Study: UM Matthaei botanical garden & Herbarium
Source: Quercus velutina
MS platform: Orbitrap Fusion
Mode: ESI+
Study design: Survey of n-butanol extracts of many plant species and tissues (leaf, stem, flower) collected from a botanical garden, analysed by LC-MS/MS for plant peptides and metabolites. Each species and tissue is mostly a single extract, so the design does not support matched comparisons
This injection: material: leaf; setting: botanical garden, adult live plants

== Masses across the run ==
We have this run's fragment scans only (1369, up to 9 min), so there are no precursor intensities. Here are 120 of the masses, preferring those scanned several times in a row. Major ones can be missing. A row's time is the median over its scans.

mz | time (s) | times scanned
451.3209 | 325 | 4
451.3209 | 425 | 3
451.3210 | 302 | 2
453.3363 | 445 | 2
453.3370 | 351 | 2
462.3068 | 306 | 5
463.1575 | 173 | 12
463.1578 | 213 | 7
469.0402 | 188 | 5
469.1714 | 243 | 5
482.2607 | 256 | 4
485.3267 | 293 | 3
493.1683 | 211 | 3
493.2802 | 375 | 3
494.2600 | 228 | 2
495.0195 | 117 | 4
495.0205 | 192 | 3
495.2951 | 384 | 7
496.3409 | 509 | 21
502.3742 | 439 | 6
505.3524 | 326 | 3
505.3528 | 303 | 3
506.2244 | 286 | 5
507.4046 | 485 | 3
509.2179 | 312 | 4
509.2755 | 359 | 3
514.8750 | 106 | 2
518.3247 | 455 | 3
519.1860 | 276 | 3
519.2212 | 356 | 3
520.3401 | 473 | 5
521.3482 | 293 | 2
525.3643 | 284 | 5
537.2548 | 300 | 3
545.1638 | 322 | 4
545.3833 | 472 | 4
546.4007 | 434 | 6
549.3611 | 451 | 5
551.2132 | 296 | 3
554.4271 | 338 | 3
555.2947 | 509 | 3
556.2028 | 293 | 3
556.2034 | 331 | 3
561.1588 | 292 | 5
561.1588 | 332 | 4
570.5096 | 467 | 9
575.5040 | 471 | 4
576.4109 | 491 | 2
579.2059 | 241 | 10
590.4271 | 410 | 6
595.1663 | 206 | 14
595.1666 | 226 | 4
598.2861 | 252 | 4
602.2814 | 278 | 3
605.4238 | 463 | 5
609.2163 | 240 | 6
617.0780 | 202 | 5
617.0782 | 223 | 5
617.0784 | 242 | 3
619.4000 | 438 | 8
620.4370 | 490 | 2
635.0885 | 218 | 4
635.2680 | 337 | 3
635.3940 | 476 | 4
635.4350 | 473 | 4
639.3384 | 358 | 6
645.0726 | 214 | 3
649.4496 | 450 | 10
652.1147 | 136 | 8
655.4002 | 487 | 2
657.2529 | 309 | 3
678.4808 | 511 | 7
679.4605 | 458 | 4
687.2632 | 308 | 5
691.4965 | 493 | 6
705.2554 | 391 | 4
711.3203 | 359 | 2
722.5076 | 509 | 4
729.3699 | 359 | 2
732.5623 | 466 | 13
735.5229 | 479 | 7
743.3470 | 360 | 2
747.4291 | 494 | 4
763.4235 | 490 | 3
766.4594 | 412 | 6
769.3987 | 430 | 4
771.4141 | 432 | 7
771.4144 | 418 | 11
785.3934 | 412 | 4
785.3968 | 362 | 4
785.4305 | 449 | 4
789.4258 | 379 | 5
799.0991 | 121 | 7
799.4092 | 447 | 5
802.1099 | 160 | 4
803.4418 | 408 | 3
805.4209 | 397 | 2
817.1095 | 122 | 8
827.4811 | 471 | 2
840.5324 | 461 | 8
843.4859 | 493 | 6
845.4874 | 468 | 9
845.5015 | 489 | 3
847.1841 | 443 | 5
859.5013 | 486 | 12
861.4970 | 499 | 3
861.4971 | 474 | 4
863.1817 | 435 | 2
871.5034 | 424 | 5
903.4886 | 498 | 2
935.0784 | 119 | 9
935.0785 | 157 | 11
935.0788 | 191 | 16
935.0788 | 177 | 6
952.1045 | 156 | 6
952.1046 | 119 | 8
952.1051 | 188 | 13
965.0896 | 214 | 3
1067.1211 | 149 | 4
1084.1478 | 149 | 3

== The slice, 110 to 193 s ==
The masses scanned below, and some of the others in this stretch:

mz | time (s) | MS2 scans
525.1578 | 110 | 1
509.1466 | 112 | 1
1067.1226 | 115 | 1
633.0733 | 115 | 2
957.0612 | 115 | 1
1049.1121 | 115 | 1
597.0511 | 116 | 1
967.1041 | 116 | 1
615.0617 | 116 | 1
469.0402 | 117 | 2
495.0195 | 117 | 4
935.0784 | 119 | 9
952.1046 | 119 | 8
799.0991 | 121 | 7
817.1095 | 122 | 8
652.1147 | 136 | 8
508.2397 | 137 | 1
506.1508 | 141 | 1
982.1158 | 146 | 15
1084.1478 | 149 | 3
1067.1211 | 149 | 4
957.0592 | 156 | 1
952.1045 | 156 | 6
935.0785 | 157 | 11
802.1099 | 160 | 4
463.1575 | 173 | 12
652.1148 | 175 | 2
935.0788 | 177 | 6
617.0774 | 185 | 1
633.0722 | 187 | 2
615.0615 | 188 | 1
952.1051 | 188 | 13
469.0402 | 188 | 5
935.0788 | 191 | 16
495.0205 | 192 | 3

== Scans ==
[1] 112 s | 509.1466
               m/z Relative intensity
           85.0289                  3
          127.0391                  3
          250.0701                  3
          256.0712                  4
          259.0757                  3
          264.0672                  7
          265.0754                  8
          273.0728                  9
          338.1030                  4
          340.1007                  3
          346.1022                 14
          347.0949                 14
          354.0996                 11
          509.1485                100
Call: Likely formula C18H30O15 ([M+Na]+, ion C18H30NaO15+). A better scan would help confirm this.
Peak assignments: 85.0289 = C4H5O2+ | 127.0391 = C6H7O3+ | 259.0757 = C18H11O2+ | 347.0949 = C12H20NaO10+ loss of C6H10O5 | 509.1485 = C18H30NaO15+ precursor

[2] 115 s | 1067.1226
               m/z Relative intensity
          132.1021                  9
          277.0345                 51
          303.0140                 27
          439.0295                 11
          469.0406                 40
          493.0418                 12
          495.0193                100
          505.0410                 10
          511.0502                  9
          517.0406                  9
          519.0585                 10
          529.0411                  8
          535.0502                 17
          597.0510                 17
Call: Likely formula C46H34O30 ([M+H]+, ion C46H35O30+). Class: Tannins.
Peak assignments: 277.0345 = C13H9O7+ | 439.0295 = C21H11O11+ | 469.0406 = C22H13O12+ | 493.0418 = C24H13O12+ | 505.0410 = C25H13O12+ | 511.0502 = C24H15O13+ | 519.0585 = C26H15O12+ | 597.0510 = C27H17O16+
Structure candidates for C46H34O30 [M+H]+, most likely first: 0.05 Grandinin, O=C1OCC2OC(=O)c3cc(O)c(O)c(O)c3-c3c(O)c(O)c(O)c4c3C(=O)OC(C2OC(=O)c2cc(O)c(O)c(O)c2-c2c1cc(O)c(O)c2O)C1OC(=O)c2c-4c(O)c(O)c(O)c2C1C1(O)OC(CO)C(O)C1O | 0.05 O=C1OCC2OC(=O)c3cc(O)c(O)c(O)c3-c3c(O)c(O)c(O)c4c3C(=O)OC(C2OC(=O)c2cc(O)c(O)c(O)c2-c2c1cc(O)c(O)c2O)C1OC(=O)c2c-4c(O)c(O)c(O)c2C1C(=O)C(O)C(O)C(O)CO | 0.05 O=C1OCC2OC(=O)c3cc(O)c(O)c(O)c3-c3c(O)c(O)c(O)c4c3C(=O)OC(C2OC(=O)c2cc(O)c(O)c(O)c2-c2c1cc(O)c(O)c2O)C1OC(=O)c2c-4c(O)c(O)c(O)c2C1C1(O)OCC(O)C(O)C1O | 0.85 none of these

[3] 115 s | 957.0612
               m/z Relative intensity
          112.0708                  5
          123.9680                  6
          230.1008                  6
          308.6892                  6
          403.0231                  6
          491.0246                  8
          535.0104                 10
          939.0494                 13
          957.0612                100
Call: Best ion formula, uncertain: C41H26NaO26+. Class: Tannins.
Peak assignments: 939.0494 = C41H24NaO25+ loss of H2O | 957.0612 = C41H26NaO26+ precursor
Structure candidates for C41H26O26 [M+Na]+, most likely first: 0.11 Castalagin, O=C1OCC2OC(=O)c3cc(O)c(O)c(O)c3-c3c(O)c(O)c(O)c4c3C(=O)OC(C2OC(=O)c2cc(O)c(O)c(O)c2-c2c1cc(O)c(O)c2O)C1OC(=O)c2c-4c(O)c(O)c(O)c2C1O | 0.04 Alnusiin, O=C1OCC2OC(O)C3OC(=O)c4cc(O)c(O)c(O)c4-c4c(cc(O)c(O)c4O)C(=O)OC3C2OC(=O)c2cc(O)c(O)c3oc(=O)c4cc(O)c(c(O)c4c23)Oc2c1cc(O)c(O)c2O | 0.85 none of these

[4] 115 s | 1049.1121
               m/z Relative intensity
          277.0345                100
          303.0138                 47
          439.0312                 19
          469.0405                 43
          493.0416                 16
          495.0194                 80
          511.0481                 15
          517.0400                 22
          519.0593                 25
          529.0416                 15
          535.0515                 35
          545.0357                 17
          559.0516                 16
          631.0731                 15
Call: Comes out with scan 2, and the two masses fit one molecule, C46H34O30, as [M+H]+ there and [M+H-H2O]+ here. So this ion is probably C46H33O29+.
Peak assignments: 277.0345 = C13H9O7+ | 439.0312 = C21H11O11+ | 469.0405 = C22H13O12+ | 493.0416 = C24H13O12+ | 519.0593 = C26H15O12+ | 631.0731 = C31H19O15+

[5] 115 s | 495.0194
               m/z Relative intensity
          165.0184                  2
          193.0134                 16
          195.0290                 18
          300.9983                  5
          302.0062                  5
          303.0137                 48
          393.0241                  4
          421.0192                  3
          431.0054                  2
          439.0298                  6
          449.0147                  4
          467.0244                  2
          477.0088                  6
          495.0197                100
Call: Likely formula C23H10O13 ([M+H]+, ion C23H11O13+).

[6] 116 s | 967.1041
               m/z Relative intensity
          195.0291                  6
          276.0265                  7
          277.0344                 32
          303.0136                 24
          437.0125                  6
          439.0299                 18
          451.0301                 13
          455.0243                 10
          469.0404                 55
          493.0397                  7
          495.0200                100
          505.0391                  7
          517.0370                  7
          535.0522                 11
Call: Best ion formula, uncertain: C42H31O27+.
Peak assignments: 195.0291 = C9H7O5+ | 277.0344 = C13H9O7+ | 439.0299 = C21H11O11+ | 455.0243 = C21H11O12+ | 469.0404 = C22H13O12+ | 493.0397 = C24H13O12+ | 505.0391 = C25H13O12+ | 535.0522 = C26H15O13+

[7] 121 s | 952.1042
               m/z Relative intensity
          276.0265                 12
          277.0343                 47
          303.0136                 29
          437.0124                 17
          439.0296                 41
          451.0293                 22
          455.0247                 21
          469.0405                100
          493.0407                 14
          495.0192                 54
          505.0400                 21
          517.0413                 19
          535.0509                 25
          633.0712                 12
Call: [M+NH4]+ of C41H26O26; a weak lead is Castalagin, O=C1OCC2OC(=O)c3cc(O)c(O)c(O)c3-c3c(O)c(O)c(O)c4c3C(=O)OC(C2OC(=O)c2cc(O)c(O)c(O)c2-c2c1cc(O)c(O)c2O)C1OC(=O)c2c-4c(O)c(O)c(O)c2C1O or something close to it.
Peak assignments: 276.0265 = C13H8O7+• | 277.0343 = C13H9O7+ | 439.0296 = C21H11O11+ | 455.0247 = C21H11O12+ | 469.0405 = C22H13O12+ | 493.0407 = C24H13O12+ | 505.0400 = C25H13O12+ | 535.0509 = C26H15O13+ | 633.0712 = C27H21O18+
Structure candidates for C41H26O26 [M+NH4]+, most likely first: 0.38 Castalagin, O=C1OCC2OC(=O)c3cc(O)c(O)c(O)c3-c3c(O)c(O)c(O)c4c3C(=O)OC(C2OC(=O)c2cc(O)c(O)c(O)c2-c2c1cc(O)c(O)c2O)C1OC(=O)c2c-4c(O)c(O)c(O)c2C1O | 0.04 O=C1OCC2OC(=O)c3cc(O)c(O)c(O)c3-c3c(O)c(O)c(O)c4c3C(=O)OC(C2OC(=O)c2cc(O)c(O)c(O)c2-c2cc1c(O)c(O)c2O)C1OC(=O)c2c-4c(O)c(O)c(O)c2C1O | 0.04 O=C1OC2C(COC(=O)c3cc(O)c(O)c(O)c3-c3cc1c(O)c(O)c3O)OC(=O)c1cc(O)c(O)c(O)c1-c1c(O)c(O)c(O)c3c1C(=O)OC2C1OC(=O)c2c-3c(O)c(O)c(O)c2C1O | 0.54 none of these

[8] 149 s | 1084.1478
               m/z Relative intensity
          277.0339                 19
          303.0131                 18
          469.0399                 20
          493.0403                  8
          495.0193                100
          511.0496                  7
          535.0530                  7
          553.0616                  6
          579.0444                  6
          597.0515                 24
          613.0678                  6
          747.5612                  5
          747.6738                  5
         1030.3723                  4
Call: [M+NH4]+ of C46H34O30; a weak lead is Grandinin, O=C1OCC2OC(=O)c3cc(O)c(O)c(O)c3-c3c(O)c(O)c(O)c4c3C(=O)OC(C2OC(=O)c2cc(O)c(O)c(O)c2-c2c1cc(O)c(O)c2O)C1OC(=O)c2c-4c(O)c(O)c(O)c2C1C1(O)OC(CO)C(O)C1O or something close to it.
Peak assignments: 277.0339 = C13H9O7+ | 469.0399 = C22H13O12+ | 493.0403 = C24H13O12+ | 511.0496 = C24H15O13+ | 597.0515 = C27H17O16+ | 613.0678 = C24H21O19+
Structure candidates for C46H34O30 [M+NH4]+, most likely first: 0.36 Grandinin, O=C1OCC2OC(=O)c3cc(O)c(O)c(O)c3-c3c(O)c(O)c(O)c4c3C(=O)OC(C2OC(=O)c2cc(O)c(O)c(O)c2-c2c1cc(O)c(O)c2O)C1OC(=O)c2c-4c(O)c(O)c(O)c2C1C1(O)OC(CO)C(O)C1O | 0.15 O=C1OCC2OC(=O)c3cc(O)c(O)c(O)c3-c3c(O)c(O)c(O)c4c3C(=O)OC(C2OC(=O)c2cc(O)c(O)c(O)c2-c2c1cc(O)c(O)c2O)C1OC(=O)c2c-4c(O)c(O)c(O)c2C1C1(O)OCC(O)C(O)C1O | 0.14 O=C1OCC2OC(=O)c3cc(O)c(O)c(O)c3-c3c(O)c(O)c(O)c4c3C(=O)OC(C2OC(=O)c2cc(O)c(O)c(O)c2-c2c1cc(O)c(O)c2O)C1OC(=O)c2c-4c(O)c(O)c(O)c2C1C(=O)C(O)C(O)C(O)CO | 0.35 none of these

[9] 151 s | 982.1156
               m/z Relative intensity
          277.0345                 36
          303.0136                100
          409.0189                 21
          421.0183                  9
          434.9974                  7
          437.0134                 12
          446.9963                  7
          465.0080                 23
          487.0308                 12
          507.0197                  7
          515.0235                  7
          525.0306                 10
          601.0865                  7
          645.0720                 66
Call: Likely formula C42H28O27 ([M+NH4]+, ion C42H32NO27+).
Peak assignments: 277.0345 = C13H9O7+ | 645.0720 = C28H21O18+

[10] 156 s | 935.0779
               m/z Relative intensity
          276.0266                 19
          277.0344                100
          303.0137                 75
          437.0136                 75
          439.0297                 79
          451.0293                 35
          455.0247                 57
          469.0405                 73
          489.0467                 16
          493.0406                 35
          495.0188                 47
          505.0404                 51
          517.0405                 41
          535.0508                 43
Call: Likely formula C41H26O26 ([M+H]+, ion C41H27O26+).
Peak assignments: 276.0266 = C13H8O7+• | 277.0344 = C13H9O7+ | 439.0297 = C21H11O11+ | 455.0247 = C21H11O12+ | 469.0405 = C22H13O12+ | 489.0467 = C25H13O11+ | 493.0406 = C24H13O12+ | 505.0404 = C25H13O12+ | 535.0508 = C26H15O13+
Structure candidates for C41H26O26 [M+H]+, most likely first: 0.48 Castalagin, O=C1OCC2OC(=O)c3cc(O)c(O)c(O)c3-c3c(O)c(O)c(O)c4c3C(=O)OC(C2OC(=O)c2cc(O)c(O)c(O)c2-c2c1cc(O)c(O)c2O)C1OC(=O)c2c-4c(O)c(O)c(O)c2C1O | 0.06 O=C1OCC2OC(=O)c3cc(O)c(O)c(O)c3-c3c(O)c(O)c(O)c4c3C(=O)OC(C2OC(=O)c2cc(O)c(O)c(O)c2-c2cc1c(O)c(O)c2O)C1OC(=O)c2c-4c(O)c(O)c(O)c2C1O | 0.04 O=C1OC2C(COC(=O)c3cc(O)c(O)c(O)c3-c3cc1c(O)c(O)c3O)OC(=O)c1cc(O)c(O)c(O)c1-c1c(O)c(O)c(O)c3c1C(=O)OC2C1OC(=O)c2c-3c(O)c(O)c(O)c2C1O | 0.42 none of these

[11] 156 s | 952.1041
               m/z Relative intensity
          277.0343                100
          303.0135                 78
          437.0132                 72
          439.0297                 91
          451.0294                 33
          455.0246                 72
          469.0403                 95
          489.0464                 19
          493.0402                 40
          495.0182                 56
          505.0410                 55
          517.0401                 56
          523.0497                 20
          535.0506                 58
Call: Comes out with scan 10, and together they fit one molecule, C41H26O26, as [M+H]+ there and [M+NH4]+ here. [M+NH4]+ of C41H26O26; a weak lead is Castalagin, O=C1OCC2OC(=O)c3cc(O)c(O)c(O)c3-c3c(O)c(O)c(O)c4c3C(=O)OC(C2OC(=O)c2cc(O)c(O)c(O)c2-c2c1cc(O)c(O)c2O)C1OC(=O)c2c-4c(O)c(O)c(O)c2C1O or something close to it. Class: Tannins.
Peak assignments: 277.0343 = C13H9O7+ | 439.0297 = C21H11O11+ | 455.0246 = C21H11O12+ | 469.0403 = C22H13O12+ | 489.0464 = C25H13O11+ | 493.0402 = C24H13O12+ | 505.0410 = C25H13O12+ | 535.0506 = C26H15O13+
Structure candidates for C41H26O26 [M+NH4]+, most likely first: 0.38 Castalagin, O=C1OCC2OC(=O)c3cc(O)c(O)c(O)c3-c3c(O)c(O)c(O)c4c3C(=O)OC(C2OC(=O)c2cc(O)c(O)c(O)c2-c2c1cc(O)c(O)c2O)C1OC(=O)c2c-4c(O)c(O)c(O)c2C1O | 0.04 O=C1OCC2OC(=O)c3cc(O)c(O)c(O)c3-c3c(O)c(O)c(O)c4c3C(=O)OC(C2OC(=O)c2cc(O)c(O)c(O)c2-c2cc1c(O)c(O)c2O)C1OC(=O)c2c-4c(O)c(O)c(O)c2C1O | 0.04 O=C1OC2C(COC(=O)c3cc(O)c(O)c(O)c3-c3cc1c(O)c(O)c3O)OC(=O)c1cc(O)c(O)c(O)c1-c1c(O)c(O)c(O)c3c1C(=O)OC2C1OC(=O)c2c-3c(O)c(O)c(O)c2C1O | 0.54 none of these

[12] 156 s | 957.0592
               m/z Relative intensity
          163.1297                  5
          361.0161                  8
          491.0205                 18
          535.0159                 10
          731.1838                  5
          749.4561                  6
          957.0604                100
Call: Comes out with scan 11, and together they fit one molecule, C41H26O26, as [M+NH4]+ there and [M+Na]+ here. That would make the ion C41H26NaO26+.
Peak assignments: 361.0161 = C14H10NaO10+ | 957.0604 = C41H26NaO26+ precursor
Structure candidates for C41H26O26 [M+Na]+, most likely first: 0.12 Alnusiin, O=C1OCC2OC(O)C3OC(=O)c4cc(O)c(O)c(O)c4-c4c(cc(O)c(O)c4O)C(=O)OC3C2OC(=O)c2cc(O)c(O)c3oc(=O)c4cc(O)c(c(O)c4c23)Oc2c1cc(O)c(O)c2O | 0.04 Castalagin, O=C1OCC2OC(=O)c3cc(O)c(O)c(O)c3-c3c(O)c(O)c(O)c4c3C(=O)OC(C2OC(=O)c2cc(O)c(O)c(O)c2-c2c1cc(O)c(O)c2O)C1OC(=O)c2c-4c(O)c(O)c(O)c2C1O | 0.84 none of these

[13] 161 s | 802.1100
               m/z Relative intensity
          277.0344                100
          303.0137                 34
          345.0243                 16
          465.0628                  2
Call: Likely formula C34H24O22 ([M+NH4]+, ion C34H28NO22+).
Peak assignments: 277.0344 = C13H9O7+ | 345.0243 = C16H9O9+
Structure candidates for C34H24O22 [M+NH4]+, most likely first: 0.53 Pedunculagin, O=C1OCC2OC(O)C3OC(=O)c4cc(O)c(O)c(O)c4-c4c(cc(O)c(O)c4O)C(=O)OC3C2OC(=O)c2cc(O)c(O)c(O)c2-c2c1cc(O)c(O)c2O | 0.08 Casuariin, O=C1OCC(O)C(C2OC(=O)c3cc(O)c(O)c(O)c3-c3c(O)c(O)c(O)c4c3C(=O)OC2C4O)OC(=O)c2cc(O)c(O)c(O)c2-c2c1cc(O)c(O)c2O | 0.39 none of these

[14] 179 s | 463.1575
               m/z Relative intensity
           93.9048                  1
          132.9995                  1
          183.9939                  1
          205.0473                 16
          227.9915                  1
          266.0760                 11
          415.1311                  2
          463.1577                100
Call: Tentatively COc1cc(C(O)C(CO)Oc2c(OC)cc(C(O)C(O)CO)cc2OC)ccc1O (C21H28O10, [M+Na]+).
Peak assignments: 205.0473 = C9H10NaO4+ | 266.0760 = C11H15NaO6+• | 463.1577 = C21H28NaO10+ precursor
Structure candidates for C21H28O10 [M+Na]+, most likely first: 0.59 COc1cc(C(O)C(CO)Oc2c(OC)cc(C(O)C(O)CO)cc2OC)ccc1O | 0.41 none of these

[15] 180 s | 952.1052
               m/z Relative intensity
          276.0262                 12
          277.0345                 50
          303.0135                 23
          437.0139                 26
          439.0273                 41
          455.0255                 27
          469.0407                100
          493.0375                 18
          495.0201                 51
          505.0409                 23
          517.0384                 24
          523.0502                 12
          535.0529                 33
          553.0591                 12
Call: Composition C41H30NO26+; not identified further.
Peak assignments: 276.0262 = C13H8O7+• | 277.0345 = C13H9O7+ | 455.0255 = C21H11O12+ | 469.0407 = C22H13O12+ | 505.0409 = C25H13O12+ | 535.0529 = C26H15O13+

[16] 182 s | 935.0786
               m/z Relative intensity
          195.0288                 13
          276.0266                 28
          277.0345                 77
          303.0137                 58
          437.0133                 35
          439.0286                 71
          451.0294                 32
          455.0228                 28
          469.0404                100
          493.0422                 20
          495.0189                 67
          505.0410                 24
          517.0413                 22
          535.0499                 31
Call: Likely formula C41H26O26 ([M+H]+, ion C41H27O26+).
Peak assignments: 195.0288 = C9H7O5+ | 276.0266 = C13H8O7+• | 277.0345 = C13H9O7+ | 439.0286 = C21H11O11+ | 469.0404 = C22H13O12+ | 493.0422 = C24H13O12+ | 505.0410 = C25H13O12+ | 535.0499 = C26H15O13+
Structure candidates for C41H26O26 [M+H]+, most likely first: 0.48 Castalagin, O=C1OCC2OC(=O)c3cc(O)c(O)c(O)c3-c3c(O)c(O)c(O)c4c3C(=O)OC(C2OC(=O)c2cc(O)c(O)c(O)c2-c2c1cc(O)c(O)c2O)C1OC(=O)c2c-4c(O)c(O)c(O)c2C1O | 0.06 O=C1OCC2OC(=O)c3cc(O)c(O)c(O)c3-c3c(O)c(O)c(O)c4c3C(=O)OC(C2OC(=O)c2cc(O)c(O)c(O)c2-c2cc1c(O)c(O)c2O)C1OC(=O)c2c-4c(O)c(O)c(O)c2C1O | 0.04 O=C1OC2C(COC(=O)c3cc(O)c(O)c(O)c3-c3cc1c(O)c(O)c3O)OC(=O)c1cc(O)c(O)c(O)c1-c1c(O)c(O)c(O)c3c1C(=O)OC2C1OC(=O)c2c-3c(O)c(O)c(O)c2C1O | 0.42 none of these

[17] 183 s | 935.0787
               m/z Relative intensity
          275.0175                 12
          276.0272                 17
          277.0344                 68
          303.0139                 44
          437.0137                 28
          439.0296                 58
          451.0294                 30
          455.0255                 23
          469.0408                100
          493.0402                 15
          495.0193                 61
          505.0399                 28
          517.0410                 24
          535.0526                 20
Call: Likely formula C41H26O26 ([M+H]+, ion C41H27O26+).
Peak assignments: 276.0272 = C13H8O7+• | 277.0344 = C13H9O7+ | 439.0296 = C21H11O11+ | 455.0255 = C21H11O12+ | 469.0408 = C22H13O12+ | 493.0402 = C24H13O12+ | 505.0399 = C25H13O12+ | 535.0526 = C26H15O13+
Structure candidates for C41H26O26 [M+H]+, most likely first: 0.48 Castalagin, O=C1OCC2OC(=O)c3cc(O)c(O)c(O)c3-c3c(O)c(O)c(O)c4c3C(=O)OC(C2OC(=O)c2cc(O)c(O)c(O)c2-c2c1cc(O)c(O)c2O)C1OC(=O)c2c-4c(O)c(O)c(O)c2C1O | 0.06 O=C1OCC2OC(=O)c3cc(O)c(O)c(O)c3-c3c(O)c(O)c(O)c4c3C(=O)OC(C2OC(=O)c2cc(O)c(O)c(O)c2-c2cc1c(O)c(O)c2O)C1OC(=O)c2c-4c(O)c(O)c(O)c2C1O | 0.04 O=C1OC2C(COC(=O)c3cc(O)c(O)c(O)c3-c3cc1c(O)c(O)c3O)OC(=O)c1cc(O)c(O)c(O)c1-c1c(O)c(O)c(O)c3c1C(=O)OC2C1OC(=O)c2c-3c(O)c(O)c(O)c2C1O | 0.42 none of these

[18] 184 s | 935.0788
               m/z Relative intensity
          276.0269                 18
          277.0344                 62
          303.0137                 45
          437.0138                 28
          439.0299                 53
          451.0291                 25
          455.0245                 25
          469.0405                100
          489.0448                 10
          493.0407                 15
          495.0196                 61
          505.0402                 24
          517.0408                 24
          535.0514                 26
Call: Likely formula C41H26O26 ([M+H]+, ion C41H27O26+).
Peak assignments: 276.0269 = C13H8O7+• | 277.0344 = C13H9O7+ | 439.0299 = C21H11O11+ | 455.0245 = C21H11O12+ | 469.0405 = C22H13O12+ | 489.0448 = C25H13O11+ | 493.0407 = C24H13O12+ | 505.0402 = C25H13O12+ | 535.0514 = C26H15O13+
Structure candidates for C41H26O26 [M+H]+, most likely first: 0.48 Castalagin, O=C1OCC2OC(=O)c3cc(O)c(O)c(O)c3-c3c(O)c(O)c(O)c4c3C(=O)OC(C2OC(=O)c2cc(O)c(O)c(O)c2-c2c1cc(O)c(O)c2O)C1OC(=O)c2c-4c(O)c(O)c(O)c2C1O | 0.06 O=C1OCC2OC(=O)c3cc(O)c(O)c(O)c3-c3c(O)c(O)c(O)c4c3C(=O)OC(C2OC(=O)c2cc(O)c(O)c(O)c2-c2cc1c(O)c(O)c2O)C1OC(=O)c2c-4c(O)c(O)c(O)c2C1O | 0.04 O=C1OC2C(COC(=O)c3cc(O)c(O)c(O)c3-c3cc1c(O)c(O)c3O)OC(=O)c1cc(O)c(O)c(O)c1-c1c(O)c(O)c(O)c3c1C(=O)OC2C1OC(=O)c2c-3c(O)c(O)c(O)c2C1O | 0.42 none of these

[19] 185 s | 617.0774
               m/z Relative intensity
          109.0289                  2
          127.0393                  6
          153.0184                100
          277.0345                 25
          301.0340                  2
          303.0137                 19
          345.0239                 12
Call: Composition C27H21O17+; not identified further.
Peak assignments: 127.0393 = C6H7O3+ | 153.0184 = C7H5O4+ | 277.0345 = C13H9O7+ | 345.0239 = C16H9O9+

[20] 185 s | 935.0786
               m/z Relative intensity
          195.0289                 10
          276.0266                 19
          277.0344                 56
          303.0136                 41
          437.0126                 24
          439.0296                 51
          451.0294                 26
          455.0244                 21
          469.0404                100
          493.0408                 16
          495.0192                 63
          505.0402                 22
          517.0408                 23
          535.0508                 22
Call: Likely formula C41H26O26 ([M+H]+, ion C41H27O26+).
Peak assignments: 195.0289 = C9H7O5+ | 276.0266 = C13H8O7+• | 277.0344 = C13H9O7+ | 439.0296 = C21H11O11+ | 455.0244 = C21H11O12+ | 469.0404 = C22H13O12+ | 493.0408 = C24H13O12+ | 505.0402 = C25H13O12+ | 535.0508 = C26H15O13+
Structure candidates for C41H26O26 [M+H]+, most likely first: 0.48 Castalagin, O=C1OCC2OC(=O)c3cc(O)c(O)c(O)c3-c3c(O)c(O)c(O)c4c3C(=O)OC(C2OC(=O)c2cc(O)c(O)c(O)c2-c2c1cc(O)c(O)c2O)C1OC(=O)c2c-4c(O)c(O)c(O)c2C1O | 0.06 O=C1OCC2OC(=O)c3cc(O)c(O)c(O)c3-c3c(O)c(O)c(O)c4c3C(=O)OC(C2OC(=O)c2cc(O)c(O)c(O)c2-c2cc1c(O)c(O)c2O)C1OC(=O)c2c-4c(O)c(O)c(O)c2C1O | 0.04 O=C1OC2C(COC(=O)c3cc(O)c(O)c(O)c3-c3cc1c(O)c(O)c3O)OC(=O)c1cc(O)c(O)c(O)c1-c1c(O)c(O)c(O)c3c1C(=O)OC2C1OC(=O)c2c-3c(O)c(O)c(O)c2C1O | 0.42 none of these

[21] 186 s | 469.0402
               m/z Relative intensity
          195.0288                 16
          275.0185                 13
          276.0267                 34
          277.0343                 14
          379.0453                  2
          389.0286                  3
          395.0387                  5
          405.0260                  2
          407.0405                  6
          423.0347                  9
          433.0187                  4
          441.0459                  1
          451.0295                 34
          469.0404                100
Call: Likely formula C22H12O12 ([M+H]+, ion C22H13O12+).
Peak assignments: 275.0185 = C13H7O7+ loss of C9H6O5 | 276.0267 = C13H8O7+• | 379.0453 = C20H11O8+ loss of C2H2O4 | 395.0387 = C20H11O9+ loss of C2H2O3 | 407.0405 = C21H11O9+ loss of CH2O3 | 423.0347 = C21H11O10+ loss of CH2O2 | 441.0459 = C21H13O11+ loss of CO | 469.0404 = C22H13O12+ precursor

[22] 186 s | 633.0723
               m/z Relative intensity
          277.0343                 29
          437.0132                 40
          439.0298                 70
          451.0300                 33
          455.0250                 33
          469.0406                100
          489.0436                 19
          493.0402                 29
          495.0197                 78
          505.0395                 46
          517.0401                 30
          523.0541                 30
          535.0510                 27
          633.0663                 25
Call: Likely formula C27H20O18 ([M+H]+, ion C27H21O18+).
Peak assignments: 277.0343 = C13H9O7+ | 439.0298 = C21H11O11+ loss of C6H10O7 | 455.0250 = C21H11O12+ loss of C6H10O6 | 469.0406 = C22H13O12+ loss of C5H8O6 | 489.0436 = C25H13O11+ | 493.0402 = C24H13O12+ loss of C3H8O6 | 505.0395 = C25H13O12+ | 523.0541 = C25H15O13+ loss of C2H6O5 | 535.0510 = C26H15O13+ | 633.0663 = C27H21O18+ precursor
Structure candidates for C27H20O18 [M+H]+, most likely first: 0.10 Castalin, O=C1OC(CO)C(O)C2OC(=O)c3c(c(O)c(O)c(O)c3-c3c(O)c(O)c(O)c4c3C(=O)OC2C4O)-c2c1cc(O)c(O)c2O | 0.03 O=C(O)c1c(-c2c(O)c(O)c(O)c3cc(C(O)C(O)C(O)CO)oc(=O)c23)c(O)c(O)c2oc(=O)c3cc(O)c(O)c(O)c3c12 (in silico) | 0.87 none of these

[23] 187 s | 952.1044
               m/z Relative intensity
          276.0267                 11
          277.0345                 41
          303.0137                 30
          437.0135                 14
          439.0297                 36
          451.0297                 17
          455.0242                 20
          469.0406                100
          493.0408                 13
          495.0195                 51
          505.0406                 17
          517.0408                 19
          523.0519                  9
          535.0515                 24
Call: Appears at about the same time as scan 16, and together they fit one molecule, C41H26O26, as [M+H]+ there and [M+NH4]+ here. [M+NH4]+ of C41H26O26; a weak lead is Castalagin, O=C1OCC2OC(=O)c3cc(O)c(O)c(O)c3-c3c(O)c(O)c(O)c4c3C(=O)OC(C2OC(=O)c2cc(O)c(O)c(O)c2-c2c1cc(O)c(O)c2O)C1OC(=O)c2c-4c(O)c(O)c(O)c2C1O or something close to it. Class: Tannins.
Peak assignments: 276.0267 = C13H8O7+• | 277.0345 = C13H9O7+ | 439.0297 = C21H11O11+ | 455.0242 = C21H11O12+ | 469.0406 = C22H13O12+ | 493.0408 = C24H13O12+ | 505.0406 = C25H13O12+ | 535.0515 = C26H15O13+
Structure candidates for C41H26O26 [M+NH4]+, most likely first: 0.38 Castalagin, O=C1OCC2OC(=O)c3cc(O)c(O)c(O)c3-c3c(O)c(O)c(O)c4c3C(=O)OC(C2OC(=O)c2cc(O)c(O)c(O)c2-c2c1cc(O)c(O)c2O)C1OC(=O)c2c-4c(O)c(O)c(O)c2C1O | 0.04 O=C1OCC2OC(=O)c3cc(O)c(O)c(O)c3-c3c(O)c(O)c(O)c4c3C(=O)OC(C2OC(=O)c2cc(O)c(O)c(O)c2-c2cc1c(O)c(O)c2O)C1OC(=O)c2c-4c(O)c(O)c(O)c2C1O | 0.04 O=C1OC2C(COC(=O)c3cc(O)c(O)c(O)c3-c3cc1c(O)c(O)c3O)OC(=O)c1cc(O)c(O)c(O)c1-c1c(O)c(O)c(O)c3c1C(=O)OC2C1OC(=O)c2c-3c(O)c(O)c(O)c2C1O | 0.54 none of these

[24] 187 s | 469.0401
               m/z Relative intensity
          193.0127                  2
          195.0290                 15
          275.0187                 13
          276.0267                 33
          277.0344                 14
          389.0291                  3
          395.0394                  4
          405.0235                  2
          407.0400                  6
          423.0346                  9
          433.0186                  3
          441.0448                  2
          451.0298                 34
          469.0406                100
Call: Likely formula C22H12O12 ([M+H]+, ion C22H13O12+).
Peak assignments: 193.0127 = C9H5O5+ | 275.0187 = C13H7O7+ loss of C9H6O5 | 276.0267 = C13H8O7+• | 395.0394 = C20H11O9+ loss of C2H2O3 | 407.0400 = C21H11O9+ loss of CH2O3 | 423.0346 = C21H11O10+ loss of CH2O2 | 441.0448 = C21H13O11+ loss of CO | 469.0406 = C22H13O12+ precursor

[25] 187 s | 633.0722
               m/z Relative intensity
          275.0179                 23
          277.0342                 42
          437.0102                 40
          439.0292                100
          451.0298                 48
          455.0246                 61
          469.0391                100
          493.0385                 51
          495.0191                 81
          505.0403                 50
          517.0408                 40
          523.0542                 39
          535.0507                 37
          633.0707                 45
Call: Likely formula C27H20O18 ([M+H]+, ion C27H21O18+). Class: Tannins.
Peak assignments: 275.0179 = C13H7O7+ | 277.0342 = C13H9O7+ | 439.0292 = C21H11O11+ loss of C6H10O7 | 455.0246 = C21H11O12+ loss of C6H10O6 | 469.0391 = C22H13O12+ loss of C5H8O6 | 493.0385 = C24H13O12+ loss of C3H8O6 | 505.0403 = C25H13O12+ | 523.0542 = C25H15O13+ loss of C2H6O5 | 535.0507 = C26H15O13+ | 633.0707 = C27H21O18+ precursor
Structure candidates for C27H20O18 [M+H]+, most likely first: 0.10 Castalin, O=C1OC(CO)C(O)C2OC(=O)c3c(c(O)c(O)c(O)c3-c3c(O)c(O)c(O)c4c3C(=O)OC2C4O)-c2c1cc(O)c(O)c2O | 0.03 O=C(O)c1c(-c2c(O)c(O)c(O)c3cc(C(O)C(O)C(O)CO)oc(=O)c23)c(O)c(O)c2oc(=O)c3cc(O)c(O)c(O)c3c12 (in silico) | 0.87 none of these

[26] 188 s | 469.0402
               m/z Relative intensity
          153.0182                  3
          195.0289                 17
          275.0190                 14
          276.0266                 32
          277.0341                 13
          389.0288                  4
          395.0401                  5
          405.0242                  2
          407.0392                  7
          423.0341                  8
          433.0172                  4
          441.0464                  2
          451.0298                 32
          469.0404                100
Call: Composition C22H13O12+; not identified further.
Peak assignments: 153.0182 = C7H5O4+ | 275.0190 = C13H7O7+ loss of C9H6O5 | 276.0266 = C13H8O7+• | 395.0401 = C20H11O9+ loss of C2H2O3 | 407.0392 = C21H11O9+ loss of CH2O3 | 423.0341 = C21H11O10+ loss of CH2O2 | 441.0464 = C21H13O11+ loss of CO | 469.0404 = C22H13O12+ precursor

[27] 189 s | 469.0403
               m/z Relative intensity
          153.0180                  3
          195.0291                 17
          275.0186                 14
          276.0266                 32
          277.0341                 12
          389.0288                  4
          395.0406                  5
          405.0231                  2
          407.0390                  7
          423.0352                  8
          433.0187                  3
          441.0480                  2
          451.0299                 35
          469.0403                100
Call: Likely formula C22H12O12 ([M+H]+, ion C22H13O12+).
Peak assignments: 153.0180 = C7H5O4+ | 275.0186 = C13H7O7+ loss of C9H6O5 | 276.0266 = C13H8O7+• | 395.0406 = C20H11O9+ loss of C2H2O3 | 407.0390 = C21H11O9+ loss of CH2O3 | 423.0352 = C21H11O10+ loss of CH2O2 | 441.0480 = C21H13O11+ loss of CO | 469.0403 = C22H13O12+ precursor

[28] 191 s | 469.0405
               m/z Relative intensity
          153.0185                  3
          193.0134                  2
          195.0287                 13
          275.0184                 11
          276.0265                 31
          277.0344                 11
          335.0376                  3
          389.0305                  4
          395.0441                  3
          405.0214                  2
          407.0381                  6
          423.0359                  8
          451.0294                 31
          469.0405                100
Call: Likely formula C22H12O12 ([M+H]+, ion C22H13O12+).
Peak assignments: 153.0185 = C7H5O4+ | 193.0134 = C9H5O5+ | 275.0184 = C13H7O7+ loss of C9H6O5 | 276.0265 = C13H8O7+• | 423.0359 = C21H11O10+ loss of CH2O2 | 469.0405 = C22H13O12+ precursor

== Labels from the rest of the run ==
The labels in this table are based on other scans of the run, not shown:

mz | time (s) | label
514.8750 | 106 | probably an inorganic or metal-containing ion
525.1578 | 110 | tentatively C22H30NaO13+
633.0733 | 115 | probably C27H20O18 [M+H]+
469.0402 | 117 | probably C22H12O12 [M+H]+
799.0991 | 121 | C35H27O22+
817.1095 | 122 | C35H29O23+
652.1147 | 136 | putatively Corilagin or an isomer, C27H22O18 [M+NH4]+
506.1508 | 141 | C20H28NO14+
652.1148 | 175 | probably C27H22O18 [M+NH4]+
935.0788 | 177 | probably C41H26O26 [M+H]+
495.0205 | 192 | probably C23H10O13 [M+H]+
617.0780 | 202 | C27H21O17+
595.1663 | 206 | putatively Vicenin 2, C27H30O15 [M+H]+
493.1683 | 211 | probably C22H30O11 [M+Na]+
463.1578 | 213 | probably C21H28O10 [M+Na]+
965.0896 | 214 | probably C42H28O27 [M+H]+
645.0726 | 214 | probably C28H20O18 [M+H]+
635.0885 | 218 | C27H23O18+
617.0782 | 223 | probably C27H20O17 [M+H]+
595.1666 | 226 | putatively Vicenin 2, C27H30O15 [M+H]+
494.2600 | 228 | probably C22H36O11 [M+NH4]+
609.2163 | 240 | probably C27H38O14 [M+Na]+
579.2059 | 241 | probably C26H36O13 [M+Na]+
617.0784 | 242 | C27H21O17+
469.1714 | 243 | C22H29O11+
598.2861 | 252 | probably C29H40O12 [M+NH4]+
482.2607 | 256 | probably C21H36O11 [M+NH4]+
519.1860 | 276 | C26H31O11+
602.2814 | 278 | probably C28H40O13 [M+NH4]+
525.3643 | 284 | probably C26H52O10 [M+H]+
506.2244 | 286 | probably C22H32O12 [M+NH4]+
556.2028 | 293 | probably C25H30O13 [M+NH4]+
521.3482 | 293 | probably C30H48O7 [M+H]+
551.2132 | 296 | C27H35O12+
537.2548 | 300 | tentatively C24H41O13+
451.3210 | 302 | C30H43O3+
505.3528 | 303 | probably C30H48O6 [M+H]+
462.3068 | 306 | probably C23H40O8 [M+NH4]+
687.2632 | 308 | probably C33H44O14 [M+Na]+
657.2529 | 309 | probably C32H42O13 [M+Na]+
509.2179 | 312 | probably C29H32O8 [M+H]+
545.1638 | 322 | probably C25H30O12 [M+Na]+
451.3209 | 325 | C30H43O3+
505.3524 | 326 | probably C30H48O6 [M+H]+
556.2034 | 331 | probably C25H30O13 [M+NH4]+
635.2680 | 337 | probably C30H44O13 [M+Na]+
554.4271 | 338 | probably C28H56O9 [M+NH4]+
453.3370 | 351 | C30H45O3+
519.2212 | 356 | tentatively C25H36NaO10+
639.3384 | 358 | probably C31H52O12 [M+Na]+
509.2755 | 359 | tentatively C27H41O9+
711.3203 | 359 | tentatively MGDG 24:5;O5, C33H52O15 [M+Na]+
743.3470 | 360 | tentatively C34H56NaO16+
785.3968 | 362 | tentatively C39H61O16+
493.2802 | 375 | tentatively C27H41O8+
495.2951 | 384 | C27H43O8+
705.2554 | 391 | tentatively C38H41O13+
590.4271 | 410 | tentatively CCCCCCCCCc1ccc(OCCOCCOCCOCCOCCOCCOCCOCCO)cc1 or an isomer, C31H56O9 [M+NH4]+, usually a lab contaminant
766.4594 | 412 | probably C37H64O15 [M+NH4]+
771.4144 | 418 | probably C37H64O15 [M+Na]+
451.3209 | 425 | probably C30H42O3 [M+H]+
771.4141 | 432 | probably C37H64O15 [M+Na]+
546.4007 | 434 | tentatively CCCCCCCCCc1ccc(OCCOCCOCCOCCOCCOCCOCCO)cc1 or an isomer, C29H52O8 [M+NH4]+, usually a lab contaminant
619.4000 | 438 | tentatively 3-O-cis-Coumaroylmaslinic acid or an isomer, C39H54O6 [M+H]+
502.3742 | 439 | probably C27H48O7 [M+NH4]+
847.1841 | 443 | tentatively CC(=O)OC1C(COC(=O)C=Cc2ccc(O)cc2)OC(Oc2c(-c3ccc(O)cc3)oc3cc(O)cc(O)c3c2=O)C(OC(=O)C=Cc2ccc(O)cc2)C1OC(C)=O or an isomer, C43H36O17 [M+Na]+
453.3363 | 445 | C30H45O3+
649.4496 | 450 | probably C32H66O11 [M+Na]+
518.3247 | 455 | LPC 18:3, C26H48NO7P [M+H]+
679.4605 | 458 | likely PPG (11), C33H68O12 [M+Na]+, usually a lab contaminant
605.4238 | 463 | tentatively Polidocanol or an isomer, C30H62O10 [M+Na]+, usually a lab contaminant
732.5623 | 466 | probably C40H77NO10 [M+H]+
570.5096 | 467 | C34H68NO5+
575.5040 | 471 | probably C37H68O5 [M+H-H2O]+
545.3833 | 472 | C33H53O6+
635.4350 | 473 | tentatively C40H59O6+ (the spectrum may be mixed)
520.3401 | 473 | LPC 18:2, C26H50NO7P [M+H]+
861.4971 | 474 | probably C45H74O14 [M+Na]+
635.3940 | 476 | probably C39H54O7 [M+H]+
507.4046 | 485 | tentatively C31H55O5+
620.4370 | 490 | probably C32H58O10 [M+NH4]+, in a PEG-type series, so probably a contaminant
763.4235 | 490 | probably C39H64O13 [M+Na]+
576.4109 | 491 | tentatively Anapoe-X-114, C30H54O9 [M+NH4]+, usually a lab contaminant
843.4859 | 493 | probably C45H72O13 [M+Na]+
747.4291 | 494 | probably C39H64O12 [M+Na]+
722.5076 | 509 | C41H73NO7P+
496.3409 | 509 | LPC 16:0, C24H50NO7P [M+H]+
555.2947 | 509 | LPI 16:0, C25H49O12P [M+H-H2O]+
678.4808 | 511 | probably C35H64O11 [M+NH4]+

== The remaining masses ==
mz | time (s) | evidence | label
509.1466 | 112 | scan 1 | probably C18H30O15 [M+Na]+
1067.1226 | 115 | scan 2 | probably C46H34O30 [M+H]+
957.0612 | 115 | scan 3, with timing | probably [M+Na]+ of the molecule that gives 952.1046 (tentatively Castalagin or an isomer)
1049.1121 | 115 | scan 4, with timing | probably [M+H-H2O]+ of the molecule that gives 1067.1226 (C46H34O30)
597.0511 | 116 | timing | probably [M+H-2H2O]+ of the molecule that gives 633.0733 (C27H20O18)
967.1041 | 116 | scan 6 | tentatively C42H31O27+
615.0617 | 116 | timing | probably [M+H-H2O]+ of the molecule that gives 633.0733 (C27H20O18)
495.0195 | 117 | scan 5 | probably C23H10O13 [M+H]+
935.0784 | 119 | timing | probably [M+H]+ of the molecule that gives 952.1046 (tentatively Castalagin or an isomer)
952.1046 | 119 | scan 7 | tentatively Castalagin or an isomer, C41H26O26 [M+NH4]+
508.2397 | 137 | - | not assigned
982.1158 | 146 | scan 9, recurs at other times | probably C42H28O27 [M+NH4]+ (perhaps background, or a peak's tail)
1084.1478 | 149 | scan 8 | tentatively Grandinin or an isomer, C46H34O30 [M+NH4]+
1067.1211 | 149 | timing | probably [M+H]+ of the molecule that gives 1084.1478 (tentatively Grandinin or an isomer)
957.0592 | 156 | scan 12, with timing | probably [M+Na]+ of the molecule that gives 952.1045 (tentatively Castalagin or an isomer)
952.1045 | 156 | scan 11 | tentatively Castalagin or an isomer, C41H26O26 [M+NH4]+
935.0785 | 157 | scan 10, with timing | probably [M+H]+ of the molecule that gives 952.1045 (tentatively Castalagin or an isomer)
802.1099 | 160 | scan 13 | probably C34H24O22 [M+NH4]+
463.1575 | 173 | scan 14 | tentatively COc1cc(C(O)C(CO)Oc2c(OC)cc(C(O)C(O)CO)cc2OC)ccc1O, C21H28O10 [M+Na]+
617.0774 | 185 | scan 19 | C27H21O17+
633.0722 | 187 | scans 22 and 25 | probably C27H20O18 [M+H]+
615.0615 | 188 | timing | probably [M+H-H2O]+ of the molecule that gives 633.0722 (C27H20O18)
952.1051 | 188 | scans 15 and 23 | tentatively Castalagin or an isomer, C41H26O26 [M+NH4]+
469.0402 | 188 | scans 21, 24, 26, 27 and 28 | probably C22H12O12 [M+H]+
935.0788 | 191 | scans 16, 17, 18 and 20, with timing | probably [M+H]+ of the molecule that gives 952.1051 (tentatively Castalagin or an isomer)
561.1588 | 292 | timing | probably [M+Na]+ of the molecule that gives 556.2028 (C25H30O13)
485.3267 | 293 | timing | probably [M+H-2H2O]+ of the molecule that gives 521.3482 (C30H48O7)
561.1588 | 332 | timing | probably [M+Na]+ of the molecule that gives 556.2034 (C25H30O13)
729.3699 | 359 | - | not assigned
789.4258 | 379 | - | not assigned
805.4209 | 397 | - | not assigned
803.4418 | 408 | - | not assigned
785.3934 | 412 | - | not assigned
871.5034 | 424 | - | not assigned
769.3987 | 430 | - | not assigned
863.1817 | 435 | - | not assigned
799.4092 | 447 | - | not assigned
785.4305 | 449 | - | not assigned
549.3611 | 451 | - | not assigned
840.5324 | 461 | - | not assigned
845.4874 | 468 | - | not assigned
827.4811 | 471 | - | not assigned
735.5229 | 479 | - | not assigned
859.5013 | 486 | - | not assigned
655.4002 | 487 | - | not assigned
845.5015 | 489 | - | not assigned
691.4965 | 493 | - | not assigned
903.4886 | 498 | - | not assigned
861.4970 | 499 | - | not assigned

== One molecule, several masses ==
- At 115 s, 2 masses probably come from one molecule, C46H34O30: 1067.1226 [M+H]+ and 1049.1121 [M+H-H2O]+.
- At 115 s, 3 masses probably come from one molecule, C27H20O18: 633.0733 [M+H]+, 615.0617 [M+H-H2O]+ and 597.0511 [M+H-2H2O]+.
- At 119 s, 3 masses probably come from one molecule, tentatively Castalagin or an isomer (C41H26O26): 952.1046 [M+NH4]+, 935.0784 [M+H]+ and 957.0612 [M+Na]+.
- At 149 s, 2 masses probably come from one molecule, tentatively Grandinin or an isomer (C46H34O30): 1084.1478 [M+NH4]+ and 1067.1211 [M+H]+.
- At 156 s, 3 masses probably come from one molecule, tentatively Castalagin or an isomer (C41H26O26): 952.1045 [M+NH4]+, 935.0785 [M+H]+ and 957.0592 [M+Na]+.
- At 187 s, 2 masses probably come from one molecule, C27H20O18: 633.0722 [M+H]+ and 615.0615 [M+H-H2O]+.
- At 188 s, 2 masses probably come from one molecule, tentatively Castalagin or an isomer (C41H26O26): 952.1051 [M+NH4]+ and 935.0788 [M+H]+.
- At 293 s, 2 masses probably come from one molecule, C25H30O13: 556.2028 [M+NH4]+ and 561.1588 [M+Na]+.
- At 293 s, 2 masses probably come from one molecule, C30H48O7: 521.3482 [M+H]+ and 485.3267 [M+H-2H2O]+.
- At 331 s, 2 masses probably come from one molecule, C25H30O13: 556.2034 [M+NH4]+ and 561.1588 [M+Na]+.